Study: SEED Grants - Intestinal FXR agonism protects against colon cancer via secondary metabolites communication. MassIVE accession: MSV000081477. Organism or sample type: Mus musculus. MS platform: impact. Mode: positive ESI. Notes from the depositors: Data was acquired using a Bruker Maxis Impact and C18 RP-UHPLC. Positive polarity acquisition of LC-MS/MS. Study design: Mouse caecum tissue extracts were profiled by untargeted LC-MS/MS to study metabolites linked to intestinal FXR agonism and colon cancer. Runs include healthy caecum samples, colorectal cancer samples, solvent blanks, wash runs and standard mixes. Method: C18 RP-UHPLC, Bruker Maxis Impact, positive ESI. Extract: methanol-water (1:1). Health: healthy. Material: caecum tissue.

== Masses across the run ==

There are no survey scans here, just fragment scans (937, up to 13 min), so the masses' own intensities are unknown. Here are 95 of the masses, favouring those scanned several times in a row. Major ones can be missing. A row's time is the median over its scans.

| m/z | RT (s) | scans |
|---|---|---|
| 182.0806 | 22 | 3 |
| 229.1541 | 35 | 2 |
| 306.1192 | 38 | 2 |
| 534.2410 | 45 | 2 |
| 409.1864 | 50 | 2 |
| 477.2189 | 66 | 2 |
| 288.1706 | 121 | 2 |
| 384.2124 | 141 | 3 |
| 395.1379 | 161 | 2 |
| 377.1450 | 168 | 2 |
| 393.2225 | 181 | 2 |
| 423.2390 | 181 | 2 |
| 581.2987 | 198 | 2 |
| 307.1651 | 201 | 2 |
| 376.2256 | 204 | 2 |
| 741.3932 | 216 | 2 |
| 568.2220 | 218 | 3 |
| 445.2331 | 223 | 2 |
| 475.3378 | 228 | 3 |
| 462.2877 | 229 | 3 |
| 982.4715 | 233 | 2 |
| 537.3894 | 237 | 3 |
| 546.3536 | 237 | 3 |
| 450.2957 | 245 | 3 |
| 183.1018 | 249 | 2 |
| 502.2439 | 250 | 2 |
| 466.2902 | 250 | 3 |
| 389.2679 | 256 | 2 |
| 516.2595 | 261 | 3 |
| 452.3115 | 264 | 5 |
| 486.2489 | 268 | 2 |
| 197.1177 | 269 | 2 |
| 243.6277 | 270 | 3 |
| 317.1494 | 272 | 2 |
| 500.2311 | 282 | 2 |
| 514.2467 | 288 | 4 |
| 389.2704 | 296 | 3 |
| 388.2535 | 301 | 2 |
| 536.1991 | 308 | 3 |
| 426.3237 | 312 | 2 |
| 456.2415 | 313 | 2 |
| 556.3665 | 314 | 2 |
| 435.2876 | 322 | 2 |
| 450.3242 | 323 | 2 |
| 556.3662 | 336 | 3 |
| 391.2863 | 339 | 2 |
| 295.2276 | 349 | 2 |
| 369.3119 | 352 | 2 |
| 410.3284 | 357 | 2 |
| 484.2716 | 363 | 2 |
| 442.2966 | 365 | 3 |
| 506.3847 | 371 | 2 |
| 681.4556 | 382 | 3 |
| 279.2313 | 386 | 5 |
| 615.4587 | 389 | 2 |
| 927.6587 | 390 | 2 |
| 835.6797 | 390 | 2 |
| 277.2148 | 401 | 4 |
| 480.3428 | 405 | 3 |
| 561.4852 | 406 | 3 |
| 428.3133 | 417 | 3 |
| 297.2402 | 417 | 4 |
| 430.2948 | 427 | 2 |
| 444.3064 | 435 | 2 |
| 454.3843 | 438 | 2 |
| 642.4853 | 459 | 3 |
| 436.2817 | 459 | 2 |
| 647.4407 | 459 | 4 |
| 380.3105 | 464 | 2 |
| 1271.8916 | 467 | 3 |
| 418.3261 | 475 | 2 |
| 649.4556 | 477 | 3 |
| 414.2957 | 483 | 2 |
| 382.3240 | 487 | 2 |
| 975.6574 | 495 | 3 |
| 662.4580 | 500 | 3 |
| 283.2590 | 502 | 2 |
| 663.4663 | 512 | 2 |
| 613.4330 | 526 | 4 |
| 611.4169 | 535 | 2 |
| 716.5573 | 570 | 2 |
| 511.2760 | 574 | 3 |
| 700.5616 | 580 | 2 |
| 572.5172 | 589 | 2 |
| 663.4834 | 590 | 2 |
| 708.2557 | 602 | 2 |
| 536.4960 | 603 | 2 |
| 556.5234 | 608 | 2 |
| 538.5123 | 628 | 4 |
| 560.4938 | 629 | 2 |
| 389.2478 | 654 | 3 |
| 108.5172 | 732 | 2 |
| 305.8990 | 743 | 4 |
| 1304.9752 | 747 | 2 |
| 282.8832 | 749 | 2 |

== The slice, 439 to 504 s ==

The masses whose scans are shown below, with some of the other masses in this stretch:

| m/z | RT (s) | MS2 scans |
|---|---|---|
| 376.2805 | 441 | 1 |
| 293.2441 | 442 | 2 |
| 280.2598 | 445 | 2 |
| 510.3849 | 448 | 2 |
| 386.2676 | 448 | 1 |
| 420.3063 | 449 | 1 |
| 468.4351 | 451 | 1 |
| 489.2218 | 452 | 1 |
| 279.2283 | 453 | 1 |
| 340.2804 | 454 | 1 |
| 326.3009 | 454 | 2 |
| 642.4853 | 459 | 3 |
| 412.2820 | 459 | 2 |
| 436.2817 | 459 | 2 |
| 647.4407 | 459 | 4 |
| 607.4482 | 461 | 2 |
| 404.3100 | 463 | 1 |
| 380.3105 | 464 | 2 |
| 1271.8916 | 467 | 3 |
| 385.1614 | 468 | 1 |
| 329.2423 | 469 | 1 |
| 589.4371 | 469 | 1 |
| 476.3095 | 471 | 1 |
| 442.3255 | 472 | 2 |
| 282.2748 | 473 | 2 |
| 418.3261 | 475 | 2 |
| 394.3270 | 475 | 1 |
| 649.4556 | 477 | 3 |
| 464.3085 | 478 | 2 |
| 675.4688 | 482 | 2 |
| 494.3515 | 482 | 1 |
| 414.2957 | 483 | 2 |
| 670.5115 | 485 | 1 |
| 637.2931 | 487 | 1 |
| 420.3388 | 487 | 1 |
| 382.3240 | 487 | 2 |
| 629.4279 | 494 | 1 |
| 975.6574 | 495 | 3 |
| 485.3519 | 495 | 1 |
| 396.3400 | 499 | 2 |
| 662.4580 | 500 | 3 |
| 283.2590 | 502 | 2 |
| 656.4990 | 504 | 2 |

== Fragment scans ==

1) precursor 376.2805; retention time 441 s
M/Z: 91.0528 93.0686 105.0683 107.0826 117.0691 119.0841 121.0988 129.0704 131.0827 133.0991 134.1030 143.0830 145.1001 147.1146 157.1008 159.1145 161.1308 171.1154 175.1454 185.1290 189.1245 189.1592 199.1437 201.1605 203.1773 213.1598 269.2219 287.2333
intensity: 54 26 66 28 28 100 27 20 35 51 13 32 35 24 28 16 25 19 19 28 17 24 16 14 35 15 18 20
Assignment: Tentatively the lipid FA 20:4 amide of alanine (C23H37NO3, [M+H]+).
Peak formulas, by exact mass: 91.0528 = C7H7+; 93.0686 = C7H9+; 105.0683 = C8H9+; 117.0691 = C9H9+; 119.0841 = C9H11+; 129.0704 = C10H9+; 133.0991 = C10H13+; 145.1001 = C11H13+; 157.1008 = C12H13+; 161.1308 = C12H17+; 171.1154 = C13H15+; 203.1773 = C15H23+; 287.2333 = C20H31O+

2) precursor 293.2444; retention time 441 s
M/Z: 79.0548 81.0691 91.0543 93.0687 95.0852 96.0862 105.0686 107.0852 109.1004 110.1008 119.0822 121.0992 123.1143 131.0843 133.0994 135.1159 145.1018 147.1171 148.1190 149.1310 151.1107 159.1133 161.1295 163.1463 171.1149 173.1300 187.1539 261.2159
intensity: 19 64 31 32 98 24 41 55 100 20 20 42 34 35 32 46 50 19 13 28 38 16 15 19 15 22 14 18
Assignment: Ion C19H33O2+, likely [M+H]+ of C19H32O2; structure open. Class: Fatty Acyls.
Peak formulas, by exact mass: 79.0548 = C6H7+; 81.0691 = C6H9+; 91.0543 = C7H7+; 93.0687 = C7H9+; 95.0852 = C7H11+; 105.0686 = C8H9+; 107.0852 = C8H11+; 109.1004 = C8H13+; 121.0992 = C9H13+; 131.0843 = C10H11+; 133.0994 = C10H13+; 135.1159 = C10H15+; 145.1018 = C11H13+; 147.1171 = C11H15+; 149.1310 = C11H17+; 151.1107 = C10H15O+; 163.1463 = C12H19+

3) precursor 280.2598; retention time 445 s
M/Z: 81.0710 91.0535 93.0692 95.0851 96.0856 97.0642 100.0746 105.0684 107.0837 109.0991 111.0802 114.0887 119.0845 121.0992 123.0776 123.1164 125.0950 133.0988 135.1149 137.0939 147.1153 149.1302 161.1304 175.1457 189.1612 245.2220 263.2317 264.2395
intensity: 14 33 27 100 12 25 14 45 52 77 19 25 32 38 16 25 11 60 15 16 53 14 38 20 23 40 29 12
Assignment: Tentatively the lipid FA 18:2 amide (C18H33NO, [M+H]+).
Peak formulas, by exact mass: 81.0710 = C6H9+; 91.0535 = C7H7+; 93.0692 = C7H9+; 95.0851 = C7H11+; 97.0642 = C6H9O+; 100.0746 = C5H10NO+; 105.0684 = C8H9+; 107.0837 = C8H11+; 109.0991 = C8H13+; 111.0802 = C7H11O+; 119.0845 = C9H11+; 121.0992 = C9H13+; 123.1164 = C9H15+; 125.0950 = C8H13O+; 135.1149 = C10H15+; 147.1153 = C11H15+

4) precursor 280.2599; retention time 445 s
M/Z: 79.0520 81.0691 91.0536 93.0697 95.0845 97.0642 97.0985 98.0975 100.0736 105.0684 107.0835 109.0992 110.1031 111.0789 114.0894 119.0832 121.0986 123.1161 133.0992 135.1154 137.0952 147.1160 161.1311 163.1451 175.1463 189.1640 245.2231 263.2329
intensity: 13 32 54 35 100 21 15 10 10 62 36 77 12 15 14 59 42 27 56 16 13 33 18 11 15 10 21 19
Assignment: Tentatively the lipid FA 18:2 amide (C18H33NO, [M+H]+).
Peak formulas, by exact mass: 81.0691 = C6H9+; 91.0536 = C7H7+; 93.0697 = C7H9+; 95.0845 = C7H11+; 97.0642 = C6H9O+; 98.0975 = C6H12N+; 105.0684 = C8H9+; 107.0835 = C8H11+; 109.0992 = C8H13+; 111.0789 = C7H11O+; 114.0894 = C6H12NO+; 123.1161 = C9H15+; 133.0992 = C10H13+; 135.1154 = C10H15+; 137.0952 = C9H13O+; 147.1160 = C11H15+; 245.2231 = C18H29+

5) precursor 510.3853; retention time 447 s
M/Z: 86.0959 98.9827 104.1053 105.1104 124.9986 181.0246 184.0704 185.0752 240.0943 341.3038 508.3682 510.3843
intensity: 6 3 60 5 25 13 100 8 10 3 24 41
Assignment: Ion formula C26H57NO6P+; adduct and structure open.

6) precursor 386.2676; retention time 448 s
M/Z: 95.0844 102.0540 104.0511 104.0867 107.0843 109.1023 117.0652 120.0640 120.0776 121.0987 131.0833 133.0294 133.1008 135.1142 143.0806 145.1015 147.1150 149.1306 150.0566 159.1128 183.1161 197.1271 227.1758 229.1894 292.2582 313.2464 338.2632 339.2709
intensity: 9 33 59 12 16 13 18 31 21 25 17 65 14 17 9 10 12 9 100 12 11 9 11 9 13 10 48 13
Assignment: Ion formula probably C22H37NNaO3+. Another ion of the same compound would help confirm this.
Peak formulas, by exact mass: 102.0540 = C4H8NO2+; 104.0511 = C7H6N+; 109.1023 = C8H13+; 120.0640 = C4H10NO3+; 120.0776 = C6H11NNa+; 133.0294 = C8H5O2+; 133.1008 = C10H13+; 145.1015 = C11H13+; 150.0566 = C8H8NO2+; 313.2464 = C20H34NaO+

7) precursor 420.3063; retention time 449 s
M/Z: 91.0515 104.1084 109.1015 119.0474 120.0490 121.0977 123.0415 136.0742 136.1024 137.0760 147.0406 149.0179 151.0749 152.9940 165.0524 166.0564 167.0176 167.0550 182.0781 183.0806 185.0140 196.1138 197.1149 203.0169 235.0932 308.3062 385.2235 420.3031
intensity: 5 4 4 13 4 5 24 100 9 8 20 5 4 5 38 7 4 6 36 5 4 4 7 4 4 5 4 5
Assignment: [M+H]+ of C25H41NO4; a weak lead is Tyr-C16:0, CCCCCCCCCCCCCCCC(=O)NC(Cc1ccc(O)cc1)C(=O)O or something close to it. Class: Carboxylic acids and derivatives. A better scan would help confirm this.
Peak formulas, by exact mass: 104.1084 = C5H14NO+; 109.1015 = C8H13+; 119.0474 = C8H7O+; 136.0742 = C8H10NO+; 165.0524 = C9H9O3+; 197.1149 = C11H17O3+
Candidates for C25H41NO4 [M+H]+, with the chance of each: Tyr-C16:0, CCCCCCCCCCCCCCCC(=O)NC(Cc1ccc(O)cc1)C(=O)O (0.12); other (0.88)

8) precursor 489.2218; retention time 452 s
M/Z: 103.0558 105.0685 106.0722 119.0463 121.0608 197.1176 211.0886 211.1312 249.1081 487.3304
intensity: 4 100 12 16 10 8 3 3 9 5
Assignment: Ion formula probably C30H33O6+. Another ion of the same compound would help confirm this.
Peak formulas, by exact mass: 103.0558 = C8H7+; 105.0685 = C8H9+; 197.1176 = C11H17O3+

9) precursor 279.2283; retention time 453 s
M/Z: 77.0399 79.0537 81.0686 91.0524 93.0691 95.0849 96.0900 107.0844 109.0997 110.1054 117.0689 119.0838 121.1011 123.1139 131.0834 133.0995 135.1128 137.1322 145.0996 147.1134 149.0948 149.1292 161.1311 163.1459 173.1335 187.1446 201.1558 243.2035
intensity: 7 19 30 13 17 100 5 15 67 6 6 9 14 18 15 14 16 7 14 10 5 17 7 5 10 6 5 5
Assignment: Probably FA 18:3, C18H30O2, as [M+H]+.
Peak formulas, by exact mass: 77.0399 = C6H5+; 79.0537 = C6H7+; 81.0686 = C6H9+; 91.0524 = C7H7+; 93.0691 = C7H9+; 95.0849 = C7H11+; 107.0844 = C8H11+; 109.0997 = C8H13+; 117.0689 = C9H9+; 119.0838 = C9H11+; 121.1011 = C9H13+; 133.0995 = C10H13+; 137.1322 = C10H17+; 145.0996 = C11H13+; 149.0948 = C10H13O+; 161.1311 = C12H17+; 163.1459 = C12H19+

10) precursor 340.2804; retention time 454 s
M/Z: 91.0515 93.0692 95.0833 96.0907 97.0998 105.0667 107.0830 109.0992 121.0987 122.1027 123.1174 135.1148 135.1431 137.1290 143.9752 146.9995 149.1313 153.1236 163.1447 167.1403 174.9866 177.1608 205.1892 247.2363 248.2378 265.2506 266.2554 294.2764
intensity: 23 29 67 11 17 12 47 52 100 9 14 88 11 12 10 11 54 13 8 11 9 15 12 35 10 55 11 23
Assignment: Ion formula probably C20H38NO3+. Much of the strong signal is not assigned to this ion.

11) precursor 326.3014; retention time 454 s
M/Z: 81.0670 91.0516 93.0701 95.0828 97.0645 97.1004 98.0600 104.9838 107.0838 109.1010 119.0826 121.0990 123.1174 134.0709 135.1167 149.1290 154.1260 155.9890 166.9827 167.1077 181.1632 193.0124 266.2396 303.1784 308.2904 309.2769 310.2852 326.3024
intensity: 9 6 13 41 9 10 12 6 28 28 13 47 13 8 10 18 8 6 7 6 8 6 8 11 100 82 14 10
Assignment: Ion formula probably C20H40NO2+.

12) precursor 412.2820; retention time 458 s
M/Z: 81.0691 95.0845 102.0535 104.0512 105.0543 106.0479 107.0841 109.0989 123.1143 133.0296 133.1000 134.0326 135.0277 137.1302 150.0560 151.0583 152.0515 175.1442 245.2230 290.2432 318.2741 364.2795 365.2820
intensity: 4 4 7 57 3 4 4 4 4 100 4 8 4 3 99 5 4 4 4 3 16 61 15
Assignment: Tentatively the lipid FA 18:2 amide of methionine (C23H41NO3S, [M+H]+).
Peak formulas, by exact mass: 102.0535 = C4H8NO2+; 104.0512 = C4H10NS+; 133.0296 = C8H5O2+; 150.0560 = C8H8NO2+

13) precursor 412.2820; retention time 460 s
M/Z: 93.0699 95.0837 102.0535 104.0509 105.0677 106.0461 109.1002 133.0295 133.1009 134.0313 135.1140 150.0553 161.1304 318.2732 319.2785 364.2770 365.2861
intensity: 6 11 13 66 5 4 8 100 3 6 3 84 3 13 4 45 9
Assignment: Tentatively the lipid FA 18:2 amide of methionine (C23H41NO3S, [M+H]+).
Peak formulas, by exact mass: 93.0699 = C7H9+; 95.0837 = C7H11+; 102.0535 = C4H8NO2+; 109.1002 = C8H13+; 133.0295 = C8H5O2+; 150.0553 = C8H8NO2+

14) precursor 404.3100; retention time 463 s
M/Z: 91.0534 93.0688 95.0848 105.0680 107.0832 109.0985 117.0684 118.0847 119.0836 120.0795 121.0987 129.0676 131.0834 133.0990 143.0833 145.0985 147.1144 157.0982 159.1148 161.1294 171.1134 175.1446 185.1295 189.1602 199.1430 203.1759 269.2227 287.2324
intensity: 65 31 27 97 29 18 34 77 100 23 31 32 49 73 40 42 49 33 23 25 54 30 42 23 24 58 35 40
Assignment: Tentatively the lipid FA 20:4 amide of valine (C25H41NO3, [M+H]+). Much of the strong signal is not assigned to this ion.

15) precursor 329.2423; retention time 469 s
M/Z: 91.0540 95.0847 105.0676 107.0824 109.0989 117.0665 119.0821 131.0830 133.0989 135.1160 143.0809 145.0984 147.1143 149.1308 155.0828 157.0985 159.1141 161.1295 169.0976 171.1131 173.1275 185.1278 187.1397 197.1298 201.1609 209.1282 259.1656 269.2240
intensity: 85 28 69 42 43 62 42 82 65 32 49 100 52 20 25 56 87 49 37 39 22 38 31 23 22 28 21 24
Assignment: Ion formula probably C20H34NaO2+.
Peak formulas, by exact mass: 91.0540 = C7H7+; 259.1656 = C15H24NaO2+

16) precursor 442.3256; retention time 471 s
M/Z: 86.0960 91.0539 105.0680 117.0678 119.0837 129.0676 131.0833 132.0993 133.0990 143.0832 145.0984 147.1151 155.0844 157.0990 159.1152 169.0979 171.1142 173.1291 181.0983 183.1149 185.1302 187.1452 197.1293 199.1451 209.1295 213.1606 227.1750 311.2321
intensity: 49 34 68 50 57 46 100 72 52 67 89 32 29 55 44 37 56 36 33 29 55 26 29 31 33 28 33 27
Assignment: Tentatively the lipid FA 22:6 amide of leucine (C28H43NO3, [M+H]+). Much of the strong signal is not assigned to this ion.

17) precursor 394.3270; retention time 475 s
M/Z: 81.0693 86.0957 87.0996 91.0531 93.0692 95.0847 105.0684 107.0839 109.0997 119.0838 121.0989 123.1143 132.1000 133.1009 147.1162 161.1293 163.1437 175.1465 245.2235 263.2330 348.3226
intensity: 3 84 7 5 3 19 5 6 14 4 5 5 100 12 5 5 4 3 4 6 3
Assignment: Tentatively the lipid FA 18:2 amide of leucine (C24H43NO3, [M+H]+).
Peak formulas, by exact mass: 86.0957 = C5H12N+; 91.0531 = C7H7+; 95.0847 = C7H11+; 105.0684 = C8H9+; 107.0839 = C8H11+; 109.0997 = C8H13+; 132.1000 = C6H14NO2+; 147.1162 = C11H15+; 245.2235 = C18H29+

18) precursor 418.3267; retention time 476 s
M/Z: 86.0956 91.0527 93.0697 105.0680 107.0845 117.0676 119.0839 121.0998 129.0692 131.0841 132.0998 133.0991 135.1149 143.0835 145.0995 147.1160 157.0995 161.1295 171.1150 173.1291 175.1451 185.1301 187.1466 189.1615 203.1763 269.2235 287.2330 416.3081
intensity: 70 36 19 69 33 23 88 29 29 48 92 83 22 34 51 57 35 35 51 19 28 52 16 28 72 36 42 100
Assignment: Probably FA 20:4 amide of leucine, C26H43NO3, as [M+H]+.
Peak formulas, by exact mass: 86.0956 = C5H12N+; 91.0527 = C7H7+; 93.0697 = C7H9+; 105.0680 = C8H9+; 107.0845 = C8H11+; 119.0839 = C9H11+; 121.0998 = C9H13+; 129.0692 = C10H9+; 131.0841 = C10H11+; 132.0998 = C6H14NO2+; 133.0991 = C10H13+; 135.1149 = C10H15+; 143.0835 = C11H11+; 145.0995 = C11H13+; 147.1160 = C11H15+; 157.0995 = C12H13+; 171.1150 = C13H15+; 185.1301 = C14H17+; 187.1466 = C14H19+; 189.1615 = C14H21+; 269.2235 = C20H29+; 287.2330 = C20H31O+

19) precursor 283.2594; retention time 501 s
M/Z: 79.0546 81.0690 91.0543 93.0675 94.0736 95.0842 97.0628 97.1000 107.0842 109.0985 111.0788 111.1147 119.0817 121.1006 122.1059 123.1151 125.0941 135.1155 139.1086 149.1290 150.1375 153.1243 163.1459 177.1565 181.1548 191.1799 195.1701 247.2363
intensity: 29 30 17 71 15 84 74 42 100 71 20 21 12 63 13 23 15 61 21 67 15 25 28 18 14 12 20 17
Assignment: Ion C18H35O2+, likely [M+H]+ of C18H34O2; structure open. Class: Fatty Acyls.
Peak formulas, by exact mass: 79.0546 = C6H7+; 81.0690 = C6H9+; 91.0543 = C7H7+; 95.0842 = C7H11+; 97.0628 = C6H9O+; 97.1000 = C7H13+; 107.0842 = C8H11+; 111.0788 = C7H11O+; 121.1006 = C9H13+; 123.1151 = C9H15+; 125.0941 = C8H13O+; 135.1155 = C10H15+

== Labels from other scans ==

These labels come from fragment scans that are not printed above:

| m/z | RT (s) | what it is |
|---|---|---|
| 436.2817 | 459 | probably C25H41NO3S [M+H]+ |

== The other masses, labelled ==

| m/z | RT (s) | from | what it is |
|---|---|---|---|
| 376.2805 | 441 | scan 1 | tentatively FA 20:4 amide of alanine, C23H37NO3 [M+H]+ |
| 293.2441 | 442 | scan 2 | probably C19H32O2 [M+H]+ |
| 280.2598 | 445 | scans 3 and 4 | tentatively FA 18:2 amide, C18H33NO [M+H]+ |
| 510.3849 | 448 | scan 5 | probably C26H57NO6P+ |
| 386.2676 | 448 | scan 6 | tentatively C22H37NNaO3+ |
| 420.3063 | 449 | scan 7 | tentatively Tyr-C16:0 or an isomer, C25H41NO4 [M+H]+ |
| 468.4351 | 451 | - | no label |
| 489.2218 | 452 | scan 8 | tentatively C30H33O6+ |
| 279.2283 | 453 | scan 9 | likely FA 18:3, C18H30O2 [M+H]+ |
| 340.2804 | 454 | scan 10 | tentatively C20H38NO3+ (the spectrum may be mixed) |
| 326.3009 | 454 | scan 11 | tentatively C20H40NO2+ |
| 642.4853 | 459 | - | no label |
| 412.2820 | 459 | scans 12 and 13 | tentatively FA 18:2 amide of methionine, C23H41NO3S [M+H]+ |
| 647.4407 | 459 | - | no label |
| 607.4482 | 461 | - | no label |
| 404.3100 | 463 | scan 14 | tentatively FA 20:4 amide of valine, C25H41NO3 [M+H]+ (the spectrum may be mixed) |
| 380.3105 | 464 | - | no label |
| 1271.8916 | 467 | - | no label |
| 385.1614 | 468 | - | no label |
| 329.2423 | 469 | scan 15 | tentatively C20H34NaO2+ |
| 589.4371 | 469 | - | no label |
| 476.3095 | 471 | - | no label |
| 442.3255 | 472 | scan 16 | tentatively FA 22:6 amide of leucine, C28H43NO3 [M+H]+ (the spectrum may be mixed) |
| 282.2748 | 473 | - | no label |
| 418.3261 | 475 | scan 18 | likely FA 20:4 amide of leucine, C26H43NO3 [M+H]+ |
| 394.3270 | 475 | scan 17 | tentatively FA 18:2 amide of leucine, C24H43NO3 [M+H]+ |
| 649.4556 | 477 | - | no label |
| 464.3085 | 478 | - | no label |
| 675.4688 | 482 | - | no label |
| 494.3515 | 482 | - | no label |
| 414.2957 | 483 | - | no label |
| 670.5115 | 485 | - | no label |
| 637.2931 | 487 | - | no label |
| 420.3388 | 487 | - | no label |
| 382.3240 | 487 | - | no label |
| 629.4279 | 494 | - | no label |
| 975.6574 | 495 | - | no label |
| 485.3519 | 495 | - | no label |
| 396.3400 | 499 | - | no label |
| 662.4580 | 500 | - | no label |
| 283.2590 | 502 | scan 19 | probably C18H34O2 [M+H]+ |
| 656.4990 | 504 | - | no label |